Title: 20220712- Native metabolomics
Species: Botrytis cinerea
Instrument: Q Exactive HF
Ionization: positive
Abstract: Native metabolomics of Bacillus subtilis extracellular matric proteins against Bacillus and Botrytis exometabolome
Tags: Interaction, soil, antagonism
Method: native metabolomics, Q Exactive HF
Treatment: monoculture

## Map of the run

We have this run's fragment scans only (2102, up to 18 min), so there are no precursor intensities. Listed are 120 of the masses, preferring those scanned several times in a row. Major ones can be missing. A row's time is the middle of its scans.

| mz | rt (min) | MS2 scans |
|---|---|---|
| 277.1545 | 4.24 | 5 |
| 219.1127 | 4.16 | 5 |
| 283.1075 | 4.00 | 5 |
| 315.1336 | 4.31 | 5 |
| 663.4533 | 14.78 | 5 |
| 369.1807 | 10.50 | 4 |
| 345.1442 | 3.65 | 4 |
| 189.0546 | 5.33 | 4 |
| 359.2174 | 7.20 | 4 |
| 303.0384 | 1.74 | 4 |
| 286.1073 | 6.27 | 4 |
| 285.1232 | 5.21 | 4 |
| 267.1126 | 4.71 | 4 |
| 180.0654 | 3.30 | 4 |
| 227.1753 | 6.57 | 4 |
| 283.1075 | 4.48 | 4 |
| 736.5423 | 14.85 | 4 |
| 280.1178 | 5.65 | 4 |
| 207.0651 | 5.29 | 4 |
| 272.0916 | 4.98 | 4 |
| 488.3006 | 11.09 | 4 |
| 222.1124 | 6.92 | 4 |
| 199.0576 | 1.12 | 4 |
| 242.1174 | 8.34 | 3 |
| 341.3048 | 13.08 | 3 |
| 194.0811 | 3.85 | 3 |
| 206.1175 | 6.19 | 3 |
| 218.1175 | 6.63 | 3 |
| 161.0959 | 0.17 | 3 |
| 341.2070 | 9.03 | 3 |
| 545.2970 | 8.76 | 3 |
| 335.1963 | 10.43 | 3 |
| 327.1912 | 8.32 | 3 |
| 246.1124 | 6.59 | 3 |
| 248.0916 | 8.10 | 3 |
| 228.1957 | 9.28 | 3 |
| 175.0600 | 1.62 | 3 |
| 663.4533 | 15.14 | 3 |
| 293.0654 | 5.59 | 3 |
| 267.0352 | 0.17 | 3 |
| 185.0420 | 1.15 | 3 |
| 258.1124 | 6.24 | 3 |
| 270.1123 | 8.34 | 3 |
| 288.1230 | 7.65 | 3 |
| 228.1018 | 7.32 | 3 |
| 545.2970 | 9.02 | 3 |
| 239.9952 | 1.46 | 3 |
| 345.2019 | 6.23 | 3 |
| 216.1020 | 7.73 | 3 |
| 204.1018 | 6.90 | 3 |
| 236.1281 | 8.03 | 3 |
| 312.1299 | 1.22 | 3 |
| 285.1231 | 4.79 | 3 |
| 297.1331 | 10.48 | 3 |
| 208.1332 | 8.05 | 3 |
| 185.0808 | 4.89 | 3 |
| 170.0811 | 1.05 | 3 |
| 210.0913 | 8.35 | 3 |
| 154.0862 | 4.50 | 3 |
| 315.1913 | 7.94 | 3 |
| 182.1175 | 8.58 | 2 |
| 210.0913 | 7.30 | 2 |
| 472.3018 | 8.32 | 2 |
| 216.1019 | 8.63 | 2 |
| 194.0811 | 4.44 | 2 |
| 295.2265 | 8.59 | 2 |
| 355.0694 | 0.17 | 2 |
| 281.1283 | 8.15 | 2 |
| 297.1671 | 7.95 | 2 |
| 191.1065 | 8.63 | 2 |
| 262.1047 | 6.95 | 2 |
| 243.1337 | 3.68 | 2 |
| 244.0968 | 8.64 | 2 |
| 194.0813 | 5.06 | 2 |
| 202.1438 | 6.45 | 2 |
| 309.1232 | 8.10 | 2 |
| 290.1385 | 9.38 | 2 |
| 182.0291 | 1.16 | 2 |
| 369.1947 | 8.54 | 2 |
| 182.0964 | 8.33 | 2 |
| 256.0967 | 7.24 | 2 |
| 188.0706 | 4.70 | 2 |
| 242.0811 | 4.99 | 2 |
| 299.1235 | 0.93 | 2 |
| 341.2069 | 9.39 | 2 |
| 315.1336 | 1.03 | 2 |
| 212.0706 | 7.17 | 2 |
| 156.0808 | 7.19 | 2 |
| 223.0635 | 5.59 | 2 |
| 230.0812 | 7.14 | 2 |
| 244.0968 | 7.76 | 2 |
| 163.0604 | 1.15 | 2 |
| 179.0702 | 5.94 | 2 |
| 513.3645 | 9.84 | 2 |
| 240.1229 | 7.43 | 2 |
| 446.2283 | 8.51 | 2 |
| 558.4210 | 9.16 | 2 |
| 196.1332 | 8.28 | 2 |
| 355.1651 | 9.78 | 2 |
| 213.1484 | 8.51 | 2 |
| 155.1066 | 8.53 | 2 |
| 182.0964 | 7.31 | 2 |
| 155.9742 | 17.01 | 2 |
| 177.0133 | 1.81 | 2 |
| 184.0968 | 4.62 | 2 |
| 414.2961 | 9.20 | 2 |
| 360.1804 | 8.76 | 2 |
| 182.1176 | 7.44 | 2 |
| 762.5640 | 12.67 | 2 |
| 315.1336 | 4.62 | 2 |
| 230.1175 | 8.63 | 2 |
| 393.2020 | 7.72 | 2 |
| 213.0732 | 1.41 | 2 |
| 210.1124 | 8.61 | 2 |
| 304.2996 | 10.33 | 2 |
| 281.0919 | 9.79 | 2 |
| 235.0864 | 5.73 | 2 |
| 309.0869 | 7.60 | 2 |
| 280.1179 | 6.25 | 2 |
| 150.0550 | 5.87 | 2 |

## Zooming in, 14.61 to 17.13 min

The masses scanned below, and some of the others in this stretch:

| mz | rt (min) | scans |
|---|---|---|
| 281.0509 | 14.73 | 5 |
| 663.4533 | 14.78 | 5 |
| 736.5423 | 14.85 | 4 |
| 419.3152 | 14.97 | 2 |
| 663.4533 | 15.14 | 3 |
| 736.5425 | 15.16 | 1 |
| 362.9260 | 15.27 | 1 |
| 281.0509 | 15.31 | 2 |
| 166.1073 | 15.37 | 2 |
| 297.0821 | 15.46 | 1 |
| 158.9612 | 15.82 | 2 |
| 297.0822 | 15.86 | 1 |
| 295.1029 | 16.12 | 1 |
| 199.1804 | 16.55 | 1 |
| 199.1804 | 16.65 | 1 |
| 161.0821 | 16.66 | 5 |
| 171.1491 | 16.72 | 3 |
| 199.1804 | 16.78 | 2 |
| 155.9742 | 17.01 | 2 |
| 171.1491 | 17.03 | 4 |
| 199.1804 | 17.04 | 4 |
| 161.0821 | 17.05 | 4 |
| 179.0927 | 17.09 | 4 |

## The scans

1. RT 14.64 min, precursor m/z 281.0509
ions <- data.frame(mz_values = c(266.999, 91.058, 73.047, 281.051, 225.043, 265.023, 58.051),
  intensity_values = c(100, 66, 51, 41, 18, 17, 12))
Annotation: Likely siloxane background ion. Estimated probability 0.95.

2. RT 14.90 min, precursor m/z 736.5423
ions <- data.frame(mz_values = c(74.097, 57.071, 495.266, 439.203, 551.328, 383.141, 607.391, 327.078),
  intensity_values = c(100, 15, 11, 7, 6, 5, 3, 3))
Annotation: Fragments with one fitting formula: 74.097 C4H12N+. Candidate ion formulas, none certain: C46H75NO4P+ 0.11.

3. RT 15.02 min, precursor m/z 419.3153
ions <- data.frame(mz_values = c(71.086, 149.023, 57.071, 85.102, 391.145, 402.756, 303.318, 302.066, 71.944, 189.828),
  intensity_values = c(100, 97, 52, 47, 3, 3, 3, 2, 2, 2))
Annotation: Fragments with one fitting formula: 85.102 C6H13+, 71.086 C5H11+.

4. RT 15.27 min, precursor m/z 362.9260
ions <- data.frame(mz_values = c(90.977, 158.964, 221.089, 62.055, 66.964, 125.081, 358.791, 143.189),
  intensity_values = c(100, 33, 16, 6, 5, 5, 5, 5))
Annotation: Likely salt cluster ion. Estimated probability 0.65.

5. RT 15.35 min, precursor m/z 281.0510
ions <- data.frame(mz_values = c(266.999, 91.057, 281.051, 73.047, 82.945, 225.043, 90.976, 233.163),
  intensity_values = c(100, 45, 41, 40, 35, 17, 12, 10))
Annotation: Likely siloxane background ion. Estimated probability 0.95.

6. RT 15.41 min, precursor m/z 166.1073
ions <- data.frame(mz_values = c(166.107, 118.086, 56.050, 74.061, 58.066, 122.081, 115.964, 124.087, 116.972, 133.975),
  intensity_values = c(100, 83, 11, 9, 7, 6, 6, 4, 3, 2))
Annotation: [M+H]+ of C6H15NO4; best candidate, uncertain: 2-hydroxy-N,N-bis(2-hydroxyethyl)ethanamine oxide, [O-][N+](CCO)(CCO)CCO. Estimated probability 0.63. Class: Organonitrogen compounds.
Peaks: m/z 166.107 C6H16NO4+ precursor; m/z 122.081 C4H12NO3+; m/z 118.086 C5H12NO2+; m/z 74.061 C3H8NO+; m/z 58.066 C3H8N+; m/z 56.050 C3H6N+
Structure candidates for C6H15NO4 [M+H]+, most likely first: 2-hydroxy-N,N-bis(2-hydroxyethyl)ethanamine oxide, [O-][N+](CCO)(CCO)CCO (0.63); none of these (0.37)

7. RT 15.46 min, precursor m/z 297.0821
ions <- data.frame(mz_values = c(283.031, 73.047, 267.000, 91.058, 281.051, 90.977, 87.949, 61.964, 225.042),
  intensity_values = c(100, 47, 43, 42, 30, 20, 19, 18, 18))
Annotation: Probably not a sample metabolite as such: iron adduct ion, FeC10H25O4S+. Estimated probability 0.68.

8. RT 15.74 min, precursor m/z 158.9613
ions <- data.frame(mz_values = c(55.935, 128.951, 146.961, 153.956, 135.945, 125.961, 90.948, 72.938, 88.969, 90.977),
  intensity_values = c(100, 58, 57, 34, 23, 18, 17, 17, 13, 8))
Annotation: Likely salt cluster ion. Estimated probability 0.80.

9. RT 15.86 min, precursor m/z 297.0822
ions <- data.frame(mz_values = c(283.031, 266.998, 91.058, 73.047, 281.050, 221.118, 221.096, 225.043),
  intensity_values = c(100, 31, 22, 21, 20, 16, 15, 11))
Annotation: Probably not a sample metabolite as such: iron adduct ion, FeC10H25O4S+. Estimated probability 0.68.

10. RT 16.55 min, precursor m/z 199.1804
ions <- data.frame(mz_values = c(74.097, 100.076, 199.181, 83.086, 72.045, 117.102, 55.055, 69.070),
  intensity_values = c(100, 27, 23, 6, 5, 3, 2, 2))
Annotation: Ion C11H23N2O+, likely [M+H]+ of C11H22N2O; structure open. Estimated probability 0.96. Class: Organic carbonic acids and derivatives.
Peaks: m/z 199.181 C11H23N2O+ precursor; m/z 100.076 C5H10NO+; m/z 83.086 C6H11+; m/z 74.097 C4H12N+; m/z 72.045 C3H6NO+
Structure candidates for C11H22N2O [M+H]+, most likely first: 3-cyclohexyl-1,1-diethylurea, CCN(CC)C(=O)NC1CCCCC1 (0.20); none of these (0.80)

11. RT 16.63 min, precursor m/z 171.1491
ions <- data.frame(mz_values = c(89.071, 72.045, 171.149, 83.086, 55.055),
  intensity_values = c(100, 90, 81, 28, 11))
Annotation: Ion C9H19N2O+, likely [M+H]+ of C9H18N2O; structure open. Estimated probability 0.91.
Peaks: m/z 171.149 C9H19N2O+ precursor; m/z 89.071 C3H9N2O+; m/z 83.086 C6H11+; m/z 72.045 C3H6NO+; m/z 55.055 C4H7+
Structure candidates for C9H18N2O [M+H]+, most likely first: 3-Cyclohexyl-1,1-dimethylurea, CN(C)C(=O)NC1CCCCC1 (0.28); none of these (0.72)

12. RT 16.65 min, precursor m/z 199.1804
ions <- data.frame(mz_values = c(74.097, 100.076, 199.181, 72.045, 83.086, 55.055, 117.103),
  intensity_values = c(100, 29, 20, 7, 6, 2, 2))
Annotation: Ion C11H23N2O+, likely [M+H]+ of C11H22N2O; structure open. Estimated probability 0.96.
Peaks: m/z 199.181 C11H23N2O+ precursor; m/z 100.076 C5H10NO+; m/z 83.086 C6H11+; m/z 74.097 C4H12N+; m/z 72.045 C3H6NO+
Structure candidates for C11H22N2O [M+H]+, most likely first: 3-cyclohexyl-1,1-diethylurea, CCN(CC)C(=O)NC1CCCCC1 (0.20); none of these (0.80)

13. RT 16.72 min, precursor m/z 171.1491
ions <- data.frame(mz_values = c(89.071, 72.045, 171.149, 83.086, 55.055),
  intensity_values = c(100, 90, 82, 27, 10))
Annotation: Ion C9H19N2O+, likely [M+H]+ of C9H18N2O; structure open. Estimated probability 0.90.
Peaks: m/z 171.149 C9H19N2O+ precursor; m/z 89.071 C3H9N2O+; m/z 83.086 C6H11+; m/z 72.045 C3H6NO+; m/z 55.055 C4H7+
Structure candidates for C9H18N2O [M+H]+, most likely first: 3-Cyclohexyl-1,1-dimethylurea, CN(C)C(=O)NC1CCCCC1 (0.28); none of these (0.72)

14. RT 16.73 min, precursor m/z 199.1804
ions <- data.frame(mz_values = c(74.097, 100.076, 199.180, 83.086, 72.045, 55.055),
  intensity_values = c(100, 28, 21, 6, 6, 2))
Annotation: Ion C11H23N2O+, likely [M+H]+ of C11H22N2O; structure open. Estimated probability 0.96.
Peaks: m/z 199.180 C11H23N2O+ precursor; m/z 100.076 C5H10NO+; m/z 83.086 C6H11+; m/z 74.097 C4H12N+; m/z 72.045 C3H6NO+
Structure candidates for C11H22N2O [M+H]+, most likely first: 3-cyclohexyl-1,1-diethylurea, CCN(CC)C(=O)NC1CCCCC1 (0.20); none of these (0.80)

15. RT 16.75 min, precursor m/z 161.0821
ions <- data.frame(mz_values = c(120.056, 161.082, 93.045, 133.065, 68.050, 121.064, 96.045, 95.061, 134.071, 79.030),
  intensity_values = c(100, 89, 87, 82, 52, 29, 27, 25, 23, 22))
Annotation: The ion is C8H9N4+. Estimated probability 1.00.
Peaks: m/z 161.082 C8H9N4+ precursor; m/z 134.071 C7H8N3+; m/z 121.064 C6H7N3+•; m/z 120.056 C6H6N3+; m/z 95.061 C5H7N2+; m/z 93.045 C5H5N2+; m/z 79.030 C4H3N2+; m/z 68.050 C4H6N+

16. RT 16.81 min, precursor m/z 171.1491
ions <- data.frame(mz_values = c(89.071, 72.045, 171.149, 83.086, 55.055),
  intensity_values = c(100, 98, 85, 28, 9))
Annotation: Ion C9H19N2O+, likely [M+H]+ of C9H18N2O; structure open. Estimated probability 0.91.
Peaks: m/z 171.149 C9H19N2O+ precursor; m/z 89.071 C3H9N2O+; m/z 83.086 C6H11+; m/z 72.045 C3H6NO+; m/z 55.055 C4H7+
Structure candidates for C9H18N2O [M+H]+, most likely first: 3-Cyclohexyl-1,1-dimethylurea, CN(C)C(=O)NC1CCCCC1 (0.28); none of these (0.72)

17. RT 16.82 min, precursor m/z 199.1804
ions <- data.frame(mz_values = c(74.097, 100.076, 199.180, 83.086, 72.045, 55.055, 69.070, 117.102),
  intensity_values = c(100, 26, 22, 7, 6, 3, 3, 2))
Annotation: Ion C11H23N2O+, likely [M+H]+ of C11H22N2O; structure open. Estimated probability 0.96.
Peaks: m/z 199.180 C11H23N2O+ precursor; m/z 100.076 C5H10NO+; m/z 83.086 C6H11+; m/z 74.097 C4H12N+; m/z 72.045 C3H6NO+
Structure candidates for C11H22N2O [M+H]+, most likely first: 3-cyclohexyl-1,1-diethylurea, CCN(CC)C(=O)NC1CCCCC1 (0.20); none of these (0.80)

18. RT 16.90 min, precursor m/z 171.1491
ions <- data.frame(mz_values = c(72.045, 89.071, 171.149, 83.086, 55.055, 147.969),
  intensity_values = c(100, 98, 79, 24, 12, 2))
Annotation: Ion C9H19N2O+, likely [M+H]+ of C9H18N2O; structure open. Estimated probability 0.90.
Peaks: m/z 171.149 C9H19N2O+ precursor; m/z 89.071 C3H9N2O+; m/z 83.086 C6H11+; m/z 72.045 C3H6NO+; m/z 55.055 C4H7+
Structure candidates for C9H18N2O [M+H]+, most likely first: 3-Cyclohexyl-1,1-dimethylurea, CN(C)C(=O)NC1CCCCC1 (0.28); none of these (0.72)

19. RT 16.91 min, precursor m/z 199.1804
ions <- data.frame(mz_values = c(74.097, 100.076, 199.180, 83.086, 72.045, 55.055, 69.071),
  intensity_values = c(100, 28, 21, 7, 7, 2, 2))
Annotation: Ion C11H23N2O+, likely [M+H]+ of C11H22N2O; structure open. Estimated probability 0.96.
Peaks: m/z 199.180 C11H23N2O+ precursor; m/z 100.076 C5H10NO+; m/z 83.086 C6H11+; m/z 74.097 C4H12N+; m/z 72.045 C3H6NO+
Structure candidates for C11H22N2O [M+H]+, most likely first: 3-cyclohexyl-1,1-diethylurea, CCN(CC)C(=O)NC1CCCCC1 (0.20); none of these (0.80)

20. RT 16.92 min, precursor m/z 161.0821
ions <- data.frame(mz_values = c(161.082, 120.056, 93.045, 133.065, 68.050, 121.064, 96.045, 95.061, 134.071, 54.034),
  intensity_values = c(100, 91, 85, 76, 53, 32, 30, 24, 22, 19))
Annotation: The ion is C8H9N4+. Estimated probability 1.00.
Peaks: m/z 161.082 C8H9N4+ precursor; m/z 121.064 C6H7N3+•; m/z 120.056 C6H6N3+; m/z 95.061 C5H7N2+; m/z 93.045 C5H5N2+; m/z 68.050 C4H6N+; m/z 54.034 C3H4N+

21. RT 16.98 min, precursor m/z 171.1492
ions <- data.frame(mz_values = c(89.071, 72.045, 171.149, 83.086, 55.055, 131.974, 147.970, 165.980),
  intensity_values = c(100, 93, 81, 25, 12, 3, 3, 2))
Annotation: Ion C9H19N2O+, likely [M+H]+ of C9H18N2O; structure open. Estimated probability 0.90.
Peaks: m/z 171.149 C9H19N2O+ precursor; m/z 89.071 C3H9N2O+; m/z 83.086 C6H11+; m/z 72.045 C3H6NO+; m/z 55.055 C4H7+
Structure candidates for C9H18N2O [M+H]+, most likely first: 3-Cyclohexyl-1,1-dimethylurea, CN(C)C(=O)NC1CCCCC1 (0.28); none of these (0.72)

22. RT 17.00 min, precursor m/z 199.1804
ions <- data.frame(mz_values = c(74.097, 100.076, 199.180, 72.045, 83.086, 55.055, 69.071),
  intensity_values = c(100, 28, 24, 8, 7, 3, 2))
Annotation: Ion C11H23N2O+, likely [M+H]+ of C11H22N2O; structure open. Estimated probability 0.96.
Peaks: m/z 199.180 C11H23N2O+ precursor; m/z 100.076 C5H10NO+; m/z 83.086 C6H11+; m/z 74.097 C4H12N+; m/z 72.045 C3H6NO+
Structure candidates for C11H22N2O [M+H]+, most likely first: 3-cyclohexyl-1,1-diethylurea, CCN(CC)C(=O)NC1CCCCC1 (0.20); none of these (0.80)

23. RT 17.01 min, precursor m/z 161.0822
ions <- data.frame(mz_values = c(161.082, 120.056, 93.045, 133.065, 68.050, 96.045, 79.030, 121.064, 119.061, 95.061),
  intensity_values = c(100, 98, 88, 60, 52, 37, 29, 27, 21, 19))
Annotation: The ion is C8H9N4+. Estimated probability 1.00.
Peaks: m/z 161.082 C8H9N4+ precursor; m/z 121.064 C6H7N3+•; m/z 120.056 C6H6N3+; m/z 119.061 C7H7N2+; m/z 95.061 C5H7N2+; m/z 93.045 C5H5N2+; m/z 79.030 C4H3N2+; m/z 68.050 C4H6N+

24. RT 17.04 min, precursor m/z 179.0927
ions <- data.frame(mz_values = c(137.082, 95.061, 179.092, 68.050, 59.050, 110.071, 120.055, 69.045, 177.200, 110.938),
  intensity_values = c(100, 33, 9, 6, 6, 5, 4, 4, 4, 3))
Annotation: The ion is C8H11N4O+. Estimated probability 1.00.
Peaks: m/z 179.092 C8H11N4O+ precursor; m/z 137.082 C6H9N4+; m/z 120.055 C6H6N3+; m/z 110.071 C5H8N3+; m/z 95.061 C5H7N2+; m/z 68.050 C4H6N+; m/z 59.050 C3H7O+

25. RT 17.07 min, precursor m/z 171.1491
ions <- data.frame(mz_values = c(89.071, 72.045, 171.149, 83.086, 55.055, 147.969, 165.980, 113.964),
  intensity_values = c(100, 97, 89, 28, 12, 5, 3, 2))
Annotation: Ion C9H19N2O+, likely [M+H]+ of C9H18N2O; structure open. Estimated probability 0.90.
Peaks: m/z 171.149 C9H19N2O+ precursor; m/z 89.071 C3H9N2O+; m/z 83.086 C6H11+; m/z 72.045 C3H6NO+; m/z 55.055 C4H7+
Structure candidates for C9H18N2O [M+H]+, most likely first: 3-Cyclohexyl-1,1-dimethylurea, CN(C)C(=O)NC1CCCCC1 (0.28); none of these (0.72)

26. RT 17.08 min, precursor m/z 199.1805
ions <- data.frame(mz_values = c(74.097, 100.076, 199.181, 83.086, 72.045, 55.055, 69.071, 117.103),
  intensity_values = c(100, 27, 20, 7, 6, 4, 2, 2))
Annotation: Ion C11H23N2O+, likely [M+H]+ of C11H22N2O; structure open. Estimated probability 0.96. Class: Organic carbonic acids and derivatives.
Peaks: m/z 199.181 C11H23N2O+ precursor; m/z 100.076 C5H10NO+; m/z 83.086 C6H11+; m/z 74.097 C4H12N+; m/z 72.045 C3H6NO+; m/z 55.055 C4H7+
Structure candidates for C11H22N2O [M+H]+, most likely first: 3-cyclohexyl-1,1-diethylurea, CCN(CC)C(=O)NC1CCCCC1 (0.20); none of these (0.80)

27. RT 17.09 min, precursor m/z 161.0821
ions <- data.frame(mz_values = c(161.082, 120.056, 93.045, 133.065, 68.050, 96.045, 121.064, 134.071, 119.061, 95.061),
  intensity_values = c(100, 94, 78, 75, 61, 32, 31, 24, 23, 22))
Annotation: The ion is C8H9N4+. Estimated probability 1.00.
Peaks: m/z 161.082 C8H9N4+ precursor; m/z 134.071 C7H8N3+; m/z 121.064 C6H7N3+•; m/z 120.056 C6H6N3+; m/z 119.061 C7H7N2+; m/z 95.061 C5H7N2+; m/z 93.045 C5H5N2+; m/z 68.050 C4H6N+

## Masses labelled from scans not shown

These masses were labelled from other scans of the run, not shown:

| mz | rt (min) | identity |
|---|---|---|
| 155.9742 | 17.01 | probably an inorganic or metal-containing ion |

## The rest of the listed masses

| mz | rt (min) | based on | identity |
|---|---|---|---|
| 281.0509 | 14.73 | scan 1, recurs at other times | probably a siloxane background ion (perhaps background, or a peak's tail) |
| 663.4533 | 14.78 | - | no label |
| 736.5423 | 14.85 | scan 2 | no label |
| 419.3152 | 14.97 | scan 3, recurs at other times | no label (perhaps background, or a peak's tail) |
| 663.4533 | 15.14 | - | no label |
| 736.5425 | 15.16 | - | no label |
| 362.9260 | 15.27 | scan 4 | probably a salt cluster ion |
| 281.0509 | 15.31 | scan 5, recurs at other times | probably a siloxane background ion (perhaps background, or a peak's tail) |
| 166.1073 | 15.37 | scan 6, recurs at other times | tentatively 2-hydroxy-N,N-bis(2-hydroxyethyl)ethanamine oxide, C6H15NO4 [M+H]+, usually a lab contaminant (perhaps background, or a peak's tail) |
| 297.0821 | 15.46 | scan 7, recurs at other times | probably an iron adduct ion (perhaps background, or a peak's tail) |
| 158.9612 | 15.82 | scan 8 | probably a salt cluster ion |
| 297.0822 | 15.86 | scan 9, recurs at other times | probably an iron adduct ion (perhaps background, or a peak's tail) |
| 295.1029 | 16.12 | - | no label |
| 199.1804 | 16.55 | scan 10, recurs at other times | probably C11H22N2O [M+H]+ (perhaps background, or a peak's tail) |
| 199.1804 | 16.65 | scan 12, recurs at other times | probably C11H22N2O [M+H]+ (perhaps background, or a peak's tail) |
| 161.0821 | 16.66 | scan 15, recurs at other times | C8H9N4+ (perhaps background, or a peak's tail) |
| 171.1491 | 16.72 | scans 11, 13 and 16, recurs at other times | probably C9H18N2O [M+H]+ (perhaps background, or a peak's tail) |
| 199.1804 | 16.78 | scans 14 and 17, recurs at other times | probably C11H22N2O [M+H]+ (perhaps background, or a peak's tail) |
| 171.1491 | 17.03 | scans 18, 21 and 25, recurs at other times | probably C9H18N2O [M+H]+ (perhaps background, or a peak's tail) |
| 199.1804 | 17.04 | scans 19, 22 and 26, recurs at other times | probably C11H22N2O [M+H]+ (perhaps background, or a peak's tail) |
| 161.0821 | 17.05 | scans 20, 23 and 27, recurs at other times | C8H9N4+ (perhaps background, or a peak's tail) |
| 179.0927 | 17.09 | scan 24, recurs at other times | C8H11N4O+ (perhaps background, or a peak's tail) |